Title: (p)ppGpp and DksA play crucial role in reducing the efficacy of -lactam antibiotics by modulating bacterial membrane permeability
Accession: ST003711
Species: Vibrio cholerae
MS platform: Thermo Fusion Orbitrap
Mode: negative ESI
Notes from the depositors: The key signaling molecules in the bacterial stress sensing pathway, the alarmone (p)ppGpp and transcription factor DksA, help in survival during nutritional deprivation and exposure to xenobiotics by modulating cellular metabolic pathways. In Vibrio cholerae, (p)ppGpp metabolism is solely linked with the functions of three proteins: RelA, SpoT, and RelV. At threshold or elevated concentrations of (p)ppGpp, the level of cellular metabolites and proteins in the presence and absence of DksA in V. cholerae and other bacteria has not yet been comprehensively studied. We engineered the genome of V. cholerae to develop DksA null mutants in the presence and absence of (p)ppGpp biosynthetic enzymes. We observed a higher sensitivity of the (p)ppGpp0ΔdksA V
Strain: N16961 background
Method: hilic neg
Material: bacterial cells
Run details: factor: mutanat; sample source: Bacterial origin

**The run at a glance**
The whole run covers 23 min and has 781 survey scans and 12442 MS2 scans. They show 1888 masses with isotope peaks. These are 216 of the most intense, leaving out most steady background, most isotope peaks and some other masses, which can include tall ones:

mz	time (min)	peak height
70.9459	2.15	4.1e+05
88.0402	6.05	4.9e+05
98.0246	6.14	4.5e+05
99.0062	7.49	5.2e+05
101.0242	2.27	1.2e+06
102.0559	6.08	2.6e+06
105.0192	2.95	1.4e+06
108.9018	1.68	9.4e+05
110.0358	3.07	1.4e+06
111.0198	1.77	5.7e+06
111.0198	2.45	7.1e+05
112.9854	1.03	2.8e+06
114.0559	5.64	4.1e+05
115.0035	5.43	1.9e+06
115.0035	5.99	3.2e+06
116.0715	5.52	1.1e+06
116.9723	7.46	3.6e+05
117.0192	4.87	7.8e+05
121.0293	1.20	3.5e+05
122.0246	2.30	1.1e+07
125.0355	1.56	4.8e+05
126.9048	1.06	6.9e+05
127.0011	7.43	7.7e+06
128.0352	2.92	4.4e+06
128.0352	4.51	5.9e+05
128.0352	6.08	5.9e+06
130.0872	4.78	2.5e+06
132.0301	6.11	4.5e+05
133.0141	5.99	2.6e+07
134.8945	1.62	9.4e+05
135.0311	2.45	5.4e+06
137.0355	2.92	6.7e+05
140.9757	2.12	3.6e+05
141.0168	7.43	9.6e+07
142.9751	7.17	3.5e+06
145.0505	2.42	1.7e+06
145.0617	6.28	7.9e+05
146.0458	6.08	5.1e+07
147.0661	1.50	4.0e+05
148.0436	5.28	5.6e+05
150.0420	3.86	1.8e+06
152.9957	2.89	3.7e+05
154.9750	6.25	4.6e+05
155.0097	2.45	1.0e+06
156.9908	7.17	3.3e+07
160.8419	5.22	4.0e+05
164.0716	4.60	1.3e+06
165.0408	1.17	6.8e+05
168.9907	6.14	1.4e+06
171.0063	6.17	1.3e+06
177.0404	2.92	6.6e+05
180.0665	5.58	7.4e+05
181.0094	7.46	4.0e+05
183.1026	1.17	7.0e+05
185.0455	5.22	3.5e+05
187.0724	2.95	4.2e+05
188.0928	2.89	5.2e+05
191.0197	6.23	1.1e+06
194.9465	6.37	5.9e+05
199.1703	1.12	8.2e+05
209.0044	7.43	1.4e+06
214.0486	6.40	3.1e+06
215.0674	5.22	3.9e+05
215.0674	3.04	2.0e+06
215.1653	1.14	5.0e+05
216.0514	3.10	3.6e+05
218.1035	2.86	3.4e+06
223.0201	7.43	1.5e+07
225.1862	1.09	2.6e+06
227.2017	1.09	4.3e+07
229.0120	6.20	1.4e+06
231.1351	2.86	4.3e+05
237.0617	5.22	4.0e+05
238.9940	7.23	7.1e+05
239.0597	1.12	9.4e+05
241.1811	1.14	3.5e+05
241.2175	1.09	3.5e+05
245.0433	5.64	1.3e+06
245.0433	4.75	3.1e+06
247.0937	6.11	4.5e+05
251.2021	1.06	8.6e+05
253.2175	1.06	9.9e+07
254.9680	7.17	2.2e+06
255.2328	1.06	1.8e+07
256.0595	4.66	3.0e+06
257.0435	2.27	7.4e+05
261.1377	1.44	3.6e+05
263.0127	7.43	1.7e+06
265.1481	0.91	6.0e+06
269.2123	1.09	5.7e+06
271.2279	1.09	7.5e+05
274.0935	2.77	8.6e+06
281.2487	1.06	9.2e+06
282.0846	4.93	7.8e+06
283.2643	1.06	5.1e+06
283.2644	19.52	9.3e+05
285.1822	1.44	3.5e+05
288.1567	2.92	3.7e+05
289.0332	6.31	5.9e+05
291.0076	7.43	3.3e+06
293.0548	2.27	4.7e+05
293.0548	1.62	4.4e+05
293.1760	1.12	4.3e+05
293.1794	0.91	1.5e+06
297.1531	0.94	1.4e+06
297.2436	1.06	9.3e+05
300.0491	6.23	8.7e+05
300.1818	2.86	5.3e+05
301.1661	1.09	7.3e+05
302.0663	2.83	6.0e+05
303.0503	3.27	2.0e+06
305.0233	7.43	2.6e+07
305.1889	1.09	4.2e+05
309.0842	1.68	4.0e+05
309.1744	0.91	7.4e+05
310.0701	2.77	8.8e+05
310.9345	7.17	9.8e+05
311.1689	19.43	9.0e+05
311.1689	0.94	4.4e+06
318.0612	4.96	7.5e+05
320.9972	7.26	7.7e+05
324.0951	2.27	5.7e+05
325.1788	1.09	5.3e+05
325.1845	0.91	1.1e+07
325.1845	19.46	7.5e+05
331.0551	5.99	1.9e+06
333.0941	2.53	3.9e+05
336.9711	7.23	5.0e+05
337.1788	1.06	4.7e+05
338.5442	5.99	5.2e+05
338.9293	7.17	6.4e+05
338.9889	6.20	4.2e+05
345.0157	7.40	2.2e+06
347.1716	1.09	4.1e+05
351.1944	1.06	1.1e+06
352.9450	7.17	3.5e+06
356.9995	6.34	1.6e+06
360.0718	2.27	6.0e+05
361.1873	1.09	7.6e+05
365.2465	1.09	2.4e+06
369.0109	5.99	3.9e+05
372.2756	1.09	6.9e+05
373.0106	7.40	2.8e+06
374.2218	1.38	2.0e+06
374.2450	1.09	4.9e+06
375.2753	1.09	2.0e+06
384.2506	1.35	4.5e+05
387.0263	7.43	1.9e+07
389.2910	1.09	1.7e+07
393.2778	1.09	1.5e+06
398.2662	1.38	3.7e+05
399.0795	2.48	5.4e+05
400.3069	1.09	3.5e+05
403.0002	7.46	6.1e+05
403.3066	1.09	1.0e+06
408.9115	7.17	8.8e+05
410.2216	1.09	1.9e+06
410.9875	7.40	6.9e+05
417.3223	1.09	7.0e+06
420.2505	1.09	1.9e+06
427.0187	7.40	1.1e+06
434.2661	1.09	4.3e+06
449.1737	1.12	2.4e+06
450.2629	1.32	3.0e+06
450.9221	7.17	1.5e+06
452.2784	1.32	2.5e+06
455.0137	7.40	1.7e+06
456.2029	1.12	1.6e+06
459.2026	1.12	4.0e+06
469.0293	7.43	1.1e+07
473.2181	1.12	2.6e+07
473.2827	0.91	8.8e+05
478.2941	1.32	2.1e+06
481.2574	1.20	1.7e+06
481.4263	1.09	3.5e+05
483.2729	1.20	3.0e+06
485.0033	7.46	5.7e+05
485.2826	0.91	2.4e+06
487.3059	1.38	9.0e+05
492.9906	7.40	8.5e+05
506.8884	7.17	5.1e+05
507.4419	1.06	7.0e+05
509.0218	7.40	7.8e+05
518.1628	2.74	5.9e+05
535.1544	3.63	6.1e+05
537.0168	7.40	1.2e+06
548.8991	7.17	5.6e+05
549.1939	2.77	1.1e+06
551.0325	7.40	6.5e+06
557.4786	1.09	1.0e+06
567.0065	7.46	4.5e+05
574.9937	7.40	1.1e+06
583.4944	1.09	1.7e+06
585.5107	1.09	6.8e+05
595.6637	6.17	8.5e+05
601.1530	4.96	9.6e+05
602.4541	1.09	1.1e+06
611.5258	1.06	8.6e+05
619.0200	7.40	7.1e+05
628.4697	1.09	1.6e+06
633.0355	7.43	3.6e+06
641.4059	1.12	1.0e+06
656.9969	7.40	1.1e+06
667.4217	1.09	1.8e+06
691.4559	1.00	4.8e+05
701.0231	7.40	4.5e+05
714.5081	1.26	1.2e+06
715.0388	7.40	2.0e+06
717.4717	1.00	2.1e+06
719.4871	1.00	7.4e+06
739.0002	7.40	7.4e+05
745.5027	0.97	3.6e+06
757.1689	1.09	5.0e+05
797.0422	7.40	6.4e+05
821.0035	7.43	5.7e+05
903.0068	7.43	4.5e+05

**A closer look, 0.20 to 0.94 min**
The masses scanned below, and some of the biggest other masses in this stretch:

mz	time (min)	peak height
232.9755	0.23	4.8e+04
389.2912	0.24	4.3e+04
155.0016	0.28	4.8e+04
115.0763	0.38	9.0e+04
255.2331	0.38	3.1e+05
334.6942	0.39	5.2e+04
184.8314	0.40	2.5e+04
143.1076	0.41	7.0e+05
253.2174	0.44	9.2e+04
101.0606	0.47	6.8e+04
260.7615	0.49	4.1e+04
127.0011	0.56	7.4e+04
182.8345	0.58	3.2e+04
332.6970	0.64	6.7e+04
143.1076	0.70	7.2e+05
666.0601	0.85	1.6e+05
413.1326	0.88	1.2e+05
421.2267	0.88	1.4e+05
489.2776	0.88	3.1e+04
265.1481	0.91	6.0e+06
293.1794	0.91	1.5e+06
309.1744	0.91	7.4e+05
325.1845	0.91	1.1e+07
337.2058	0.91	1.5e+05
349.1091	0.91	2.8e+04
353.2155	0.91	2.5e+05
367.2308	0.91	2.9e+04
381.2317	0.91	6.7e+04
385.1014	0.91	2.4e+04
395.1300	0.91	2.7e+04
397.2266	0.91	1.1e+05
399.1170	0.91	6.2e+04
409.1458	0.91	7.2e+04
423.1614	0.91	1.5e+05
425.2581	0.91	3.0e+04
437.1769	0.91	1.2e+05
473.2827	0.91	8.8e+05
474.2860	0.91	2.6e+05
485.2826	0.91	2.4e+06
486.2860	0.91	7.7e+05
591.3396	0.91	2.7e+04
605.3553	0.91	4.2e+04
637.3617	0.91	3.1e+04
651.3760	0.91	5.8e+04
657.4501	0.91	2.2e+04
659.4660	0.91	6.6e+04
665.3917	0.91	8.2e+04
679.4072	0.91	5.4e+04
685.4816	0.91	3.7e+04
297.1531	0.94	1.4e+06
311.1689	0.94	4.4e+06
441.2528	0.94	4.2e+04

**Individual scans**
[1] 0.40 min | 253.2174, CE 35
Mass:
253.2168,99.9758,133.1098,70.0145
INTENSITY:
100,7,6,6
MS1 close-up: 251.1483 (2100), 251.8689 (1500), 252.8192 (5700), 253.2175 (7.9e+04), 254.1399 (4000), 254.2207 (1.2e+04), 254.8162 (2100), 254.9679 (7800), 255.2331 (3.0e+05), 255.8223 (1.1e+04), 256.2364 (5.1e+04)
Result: Ion formula probably C16H29O2-.

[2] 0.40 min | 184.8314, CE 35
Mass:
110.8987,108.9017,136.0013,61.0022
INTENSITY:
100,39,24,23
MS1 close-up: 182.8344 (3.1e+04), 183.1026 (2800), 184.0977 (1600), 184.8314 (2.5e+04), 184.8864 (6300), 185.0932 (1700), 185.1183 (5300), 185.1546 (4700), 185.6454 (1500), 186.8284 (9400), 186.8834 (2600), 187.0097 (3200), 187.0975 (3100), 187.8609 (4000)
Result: Reads as inorganic or metal-containing ion. Confidence 0.65.

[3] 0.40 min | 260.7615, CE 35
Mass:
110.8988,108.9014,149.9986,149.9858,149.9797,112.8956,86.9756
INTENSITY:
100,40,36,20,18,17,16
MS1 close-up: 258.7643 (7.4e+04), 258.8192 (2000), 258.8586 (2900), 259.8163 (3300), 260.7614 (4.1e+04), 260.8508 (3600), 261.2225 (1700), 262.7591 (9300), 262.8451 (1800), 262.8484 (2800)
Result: Reads as inorganic or metal-containing ion. This scan alone may not settle the call. Confidence 0.78.

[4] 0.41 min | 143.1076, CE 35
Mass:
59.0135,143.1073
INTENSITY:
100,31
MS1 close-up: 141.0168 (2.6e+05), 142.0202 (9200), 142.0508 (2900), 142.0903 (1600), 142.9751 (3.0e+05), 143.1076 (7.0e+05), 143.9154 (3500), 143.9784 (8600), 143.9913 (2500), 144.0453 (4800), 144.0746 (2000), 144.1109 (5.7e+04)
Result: Likely formula C8H16O2 ([M-H]-, ion C8H15O2-). This scan alone may not settle the call. Confidence 0.73.
Possible structures for C8H16O2 [M-H]- (probability):
  Hexyl acetate, CCCCCCOC(C)=O (22%)
  something else (78%)
Assigned peaks:
  m/z 59.0135 C2H3O2-
  m/z 143.1073 C8H15O2- (precursor)

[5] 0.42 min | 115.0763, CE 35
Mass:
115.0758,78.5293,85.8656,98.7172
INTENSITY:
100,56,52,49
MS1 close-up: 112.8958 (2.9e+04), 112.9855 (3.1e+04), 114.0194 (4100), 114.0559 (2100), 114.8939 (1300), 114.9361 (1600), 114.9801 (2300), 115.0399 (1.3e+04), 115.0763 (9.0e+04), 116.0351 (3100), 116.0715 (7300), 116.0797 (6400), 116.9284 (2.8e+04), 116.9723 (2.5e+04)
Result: Ion formula probably C6H11O2-. This scan alone may not settle the call. Some main peaks are unassigned, so the spectrum may be mixed.

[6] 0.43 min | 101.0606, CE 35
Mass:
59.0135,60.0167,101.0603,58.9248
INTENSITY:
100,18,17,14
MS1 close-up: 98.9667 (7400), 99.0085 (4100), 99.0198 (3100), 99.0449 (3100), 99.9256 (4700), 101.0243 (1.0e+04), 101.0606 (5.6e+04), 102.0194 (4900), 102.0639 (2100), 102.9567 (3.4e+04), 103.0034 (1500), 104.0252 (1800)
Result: Likely formula C5H10O2 ([M-H]-, ion C5H9O2-). This scan alone may not settle the call. Confidence 0.76.
Assigned peaks:
  m/z 59.0135 C2H3O2-
  m/z 101.0603 C5H9O2- (precursor)

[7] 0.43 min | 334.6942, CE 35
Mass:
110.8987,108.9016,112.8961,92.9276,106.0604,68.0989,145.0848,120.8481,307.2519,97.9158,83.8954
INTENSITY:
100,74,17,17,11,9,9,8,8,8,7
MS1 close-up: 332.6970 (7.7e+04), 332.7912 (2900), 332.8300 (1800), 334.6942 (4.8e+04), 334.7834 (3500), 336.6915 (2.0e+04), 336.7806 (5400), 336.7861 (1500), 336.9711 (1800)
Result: Reads as inorganic or metal-containing ion. Confidence 0.80.

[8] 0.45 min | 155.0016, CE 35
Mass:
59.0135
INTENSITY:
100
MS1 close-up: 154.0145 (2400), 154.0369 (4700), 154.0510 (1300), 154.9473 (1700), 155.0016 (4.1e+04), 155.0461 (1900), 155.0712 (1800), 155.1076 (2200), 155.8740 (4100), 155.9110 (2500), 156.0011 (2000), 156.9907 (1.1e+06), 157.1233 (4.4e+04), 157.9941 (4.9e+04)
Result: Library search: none. Ranked ion formulas (unconfirmed): C3H7O5S- 0.45.

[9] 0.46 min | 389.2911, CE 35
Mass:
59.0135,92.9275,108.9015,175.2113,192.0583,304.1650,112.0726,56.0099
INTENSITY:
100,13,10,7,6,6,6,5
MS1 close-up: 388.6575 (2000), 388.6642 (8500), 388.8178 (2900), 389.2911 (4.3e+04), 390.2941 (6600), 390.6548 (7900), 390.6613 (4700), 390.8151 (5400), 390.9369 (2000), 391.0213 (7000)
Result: Ion formula probably C21H41O6-. Confidence 0.80.
Assigned peaks:
  m/z 59.0135 C2H3O2-

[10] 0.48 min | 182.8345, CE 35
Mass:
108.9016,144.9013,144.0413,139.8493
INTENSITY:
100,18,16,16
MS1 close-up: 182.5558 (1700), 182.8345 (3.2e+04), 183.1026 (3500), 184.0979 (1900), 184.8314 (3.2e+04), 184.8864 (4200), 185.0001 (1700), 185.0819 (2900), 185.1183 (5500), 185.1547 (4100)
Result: Reads as inorganic or metal-containing ion. Confidence 0.65.

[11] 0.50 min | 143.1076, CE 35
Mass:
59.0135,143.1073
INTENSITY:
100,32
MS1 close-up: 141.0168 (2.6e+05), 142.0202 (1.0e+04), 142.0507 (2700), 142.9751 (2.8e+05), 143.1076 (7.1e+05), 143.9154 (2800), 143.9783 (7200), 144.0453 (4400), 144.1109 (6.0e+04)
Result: Likely formula C8H16O2 ([M-H]-, ion C8H15O2-). Confidence 0.75.
Possible structures for C8H16O2 [M-H]- (probability):
  Hexyl acetate, CCCCCCOC(C)=O (25%)
  something else (75%)
Assigned peaks:
  m/z 59.0135 C2H3O2-
  m/z 143.1073 C8H15O2- (precursor)

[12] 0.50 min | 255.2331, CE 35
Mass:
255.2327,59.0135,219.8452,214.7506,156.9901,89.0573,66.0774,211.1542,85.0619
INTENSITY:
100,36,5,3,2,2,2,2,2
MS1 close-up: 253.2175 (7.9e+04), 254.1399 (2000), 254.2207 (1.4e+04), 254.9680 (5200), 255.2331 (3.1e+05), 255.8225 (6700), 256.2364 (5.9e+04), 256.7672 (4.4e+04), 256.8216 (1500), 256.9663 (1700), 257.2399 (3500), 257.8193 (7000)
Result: Likely formula C16H32O2 ([M-H]-, ion C16H31O2-). This scan alone may not settle the call. Confidence 0.74.
Possible structures for C16H32O2 [M-H]- (probability):
  Tetradecyl acetate, CCCCCCCCCCCCCCOC(C)=O (11%)
  tetradecan-2-yl acetate, CCCCCCCCCCCCC(C)OC(C)=O (4%)
  something else (85%)
Assigned peaks:
  m/z 59.0135 C2H3O2-
  m/z 255.2327 C16H31O2- (precursor)

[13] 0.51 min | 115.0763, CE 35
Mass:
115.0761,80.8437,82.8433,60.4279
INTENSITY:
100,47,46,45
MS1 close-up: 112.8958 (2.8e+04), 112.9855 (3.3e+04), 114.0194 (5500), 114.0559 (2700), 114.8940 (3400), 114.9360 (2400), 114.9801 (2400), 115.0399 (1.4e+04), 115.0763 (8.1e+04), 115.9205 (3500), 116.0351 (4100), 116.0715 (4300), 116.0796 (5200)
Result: Ion formula probably C6H11O2-. This scan alone may not settle the call. Some main peaks are unassigned, so the spectrum may be mixed.

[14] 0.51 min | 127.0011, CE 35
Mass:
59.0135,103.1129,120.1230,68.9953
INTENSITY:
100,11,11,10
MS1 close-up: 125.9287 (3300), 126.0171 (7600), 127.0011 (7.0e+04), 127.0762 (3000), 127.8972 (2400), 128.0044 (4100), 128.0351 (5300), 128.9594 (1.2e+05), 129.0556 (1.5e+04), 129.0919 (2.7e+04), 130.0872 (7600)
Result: Ion formula probably C3H2F3O2-. This scan alone may not settle the call. Some main peaks are unassigned, so the spectrum may be mixed.

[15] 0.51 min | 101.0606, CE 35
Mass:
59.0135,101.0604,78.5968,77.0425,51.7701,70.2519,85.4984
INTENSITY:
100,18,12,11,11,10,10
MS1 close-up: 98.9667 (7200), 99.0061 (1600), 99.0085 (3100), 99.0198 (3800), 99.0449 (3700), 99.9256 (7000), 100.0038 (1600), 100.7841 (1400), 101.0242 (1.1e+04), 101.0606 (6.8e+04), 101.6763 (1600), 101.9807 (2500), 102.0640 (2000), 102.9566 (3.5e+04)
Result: The ion is C5H9O2-. This scan alone may not settle the call. Confidence 0.98.
Assigned peaks:
  m/z 59.0135 C2H3O2-
  m/z 101.0604 C5H9O2- (precursor)

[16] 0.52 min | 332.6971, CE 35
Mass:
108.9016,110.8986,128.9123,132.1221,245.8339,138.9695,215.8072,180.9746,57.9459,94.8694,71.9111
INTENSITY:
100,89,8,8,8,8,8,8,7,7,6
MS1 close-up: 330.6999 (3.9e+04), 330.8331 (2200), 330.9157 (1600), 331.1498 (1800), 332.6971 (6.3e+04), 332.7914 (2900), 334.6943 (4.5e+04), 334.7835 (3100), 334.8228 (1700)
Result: Reads as inorganic or metal-containing ion. This scan alone may not settle the call. Confidence 0.78.

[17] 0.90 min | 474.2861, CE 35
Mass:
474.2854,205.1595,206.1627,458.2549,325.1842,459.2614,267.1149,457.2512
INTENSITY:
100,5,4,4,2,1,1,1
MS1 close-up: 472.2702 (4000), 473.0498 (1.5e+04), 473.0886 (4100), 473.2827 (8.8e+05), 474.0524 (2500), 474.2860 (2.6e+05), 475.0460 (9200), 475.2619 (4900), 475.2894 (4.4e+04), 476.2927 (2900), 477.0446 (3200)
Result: Ion formula probably C27H40NO6-. This scan alone may not settle the call.

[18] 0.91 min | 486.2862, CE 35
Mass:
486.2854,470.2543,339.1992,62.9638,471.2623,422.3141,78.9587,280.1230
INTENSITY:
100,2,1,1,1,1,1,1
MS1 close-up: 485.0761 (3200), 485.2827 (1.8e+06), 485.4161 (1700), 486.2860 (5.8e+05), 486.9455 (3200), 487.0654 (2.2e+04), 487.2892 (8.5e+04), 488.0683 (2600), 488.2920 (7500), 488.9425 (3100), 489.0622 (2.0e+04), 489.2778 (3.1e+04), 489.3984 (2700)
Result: Ion formula probably C29H42O4P-. What was isolated is the M+1 isotope of that ion.

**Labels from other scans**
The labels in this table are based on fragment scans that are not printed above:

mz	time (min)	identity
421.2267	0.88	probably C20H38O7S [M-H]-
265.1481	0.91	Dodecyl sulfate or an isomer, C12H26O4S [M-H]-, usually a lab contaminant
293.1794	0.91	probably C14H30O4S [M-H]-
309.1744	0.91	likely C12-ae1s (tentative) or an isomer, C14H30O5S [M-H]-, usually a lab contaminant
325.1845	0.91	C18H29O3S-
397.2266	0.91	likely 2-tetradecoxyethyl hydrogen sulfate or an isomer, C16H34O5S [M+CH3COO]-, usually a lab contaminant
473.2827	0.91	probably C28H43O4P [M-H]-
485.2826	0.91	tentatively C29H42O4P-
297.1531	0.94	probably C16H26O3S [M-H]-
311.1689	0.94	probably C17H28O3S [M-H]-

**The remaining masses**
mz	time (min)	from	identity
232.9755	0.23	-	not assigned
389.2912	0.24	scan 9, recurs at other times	tentatively C21H41O6- (perhaps background, or a peak's tail)
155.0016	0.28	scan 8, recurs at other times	not assigned (perhaps background, or a peak's tail)
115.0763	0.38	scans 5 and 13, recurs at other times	tentatively C6H11O2- (the spectrum may be mixed) (perhaps background, or a peak's tail)
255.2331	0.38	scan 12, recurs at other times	probably C16H32O2 [M-H]- (perhaps background, or a peak's tail)
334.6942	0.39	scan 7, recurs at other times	probably an inorganic or metal-containing ion (perhaps background, or a peak's tail)
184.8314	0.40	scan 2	probably an inorganic or metal-containing ion
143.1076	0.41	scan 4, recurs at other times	probably C8H16O2 [M-H]- (perhaps background, or a peak's tail)
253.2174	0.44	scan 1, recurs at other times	tentatively C16H29O2- (perhaps background, or a peak's tail)
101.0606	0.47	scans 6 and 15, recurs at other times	probably C5H10O2 [M-H]- (perhaps background, or a peak's tail)
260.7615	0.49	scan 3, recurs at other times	probably an inorganic or metal-containing ion (perhaps background, or a peak's tail)
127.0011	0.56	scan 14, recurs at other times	tentatively C3H2F3O2- (the spectrum may be mixed) (perhaps background, or a peak's tail)
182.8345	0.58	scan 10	probably an inorganic or metal-containing ion
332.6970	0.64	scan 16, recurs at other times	probably an inorganic or metal-containing ion (perhaps background, or a peak's tail)
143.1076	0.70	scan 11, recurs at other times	probably C8H16O2 [M-H]- (perhaps background, or a peak's tail)
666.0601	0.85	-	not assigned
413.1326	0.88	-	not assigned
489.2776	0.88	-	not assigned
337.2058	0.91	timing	probably [M-H]- of the molecule that gives 397.2266 (likely 2-tetradecoxyethyl hydrogen sulfate or an isomer), usually a lab contaminant
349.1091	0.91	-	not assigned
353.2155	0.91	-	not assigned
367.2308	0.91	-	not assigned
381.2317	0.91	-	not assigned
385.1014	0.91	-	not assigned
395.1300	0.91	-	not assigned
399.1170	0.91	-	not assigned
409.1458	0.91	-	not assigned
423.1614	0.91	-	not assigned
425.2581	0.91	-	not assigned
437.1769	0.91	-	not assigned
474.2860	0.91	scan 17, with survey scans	probably an isotope peak of 473.2827, and not the ion that its scan alone suggests
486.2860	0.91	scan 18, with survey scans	probably an isotope peak of 485.2826
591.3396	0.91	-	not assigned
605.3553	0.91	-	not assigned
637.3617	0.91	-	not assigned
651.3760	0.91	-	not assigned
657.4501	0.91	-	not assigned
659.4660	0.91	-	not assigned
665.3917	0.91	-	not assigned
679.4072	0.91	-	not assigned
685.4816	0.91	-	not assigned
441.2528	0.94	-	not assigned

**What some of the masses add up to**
- At 0.91 min, 2 masses probably come from one molecule, likely 2-tetradecoxyethyl hydrogen sulfate or an isomer (C16H34O5S), usually a lab contaminant: 397.2266 [M+CH3COO]- and 337.2058 [M-H]-.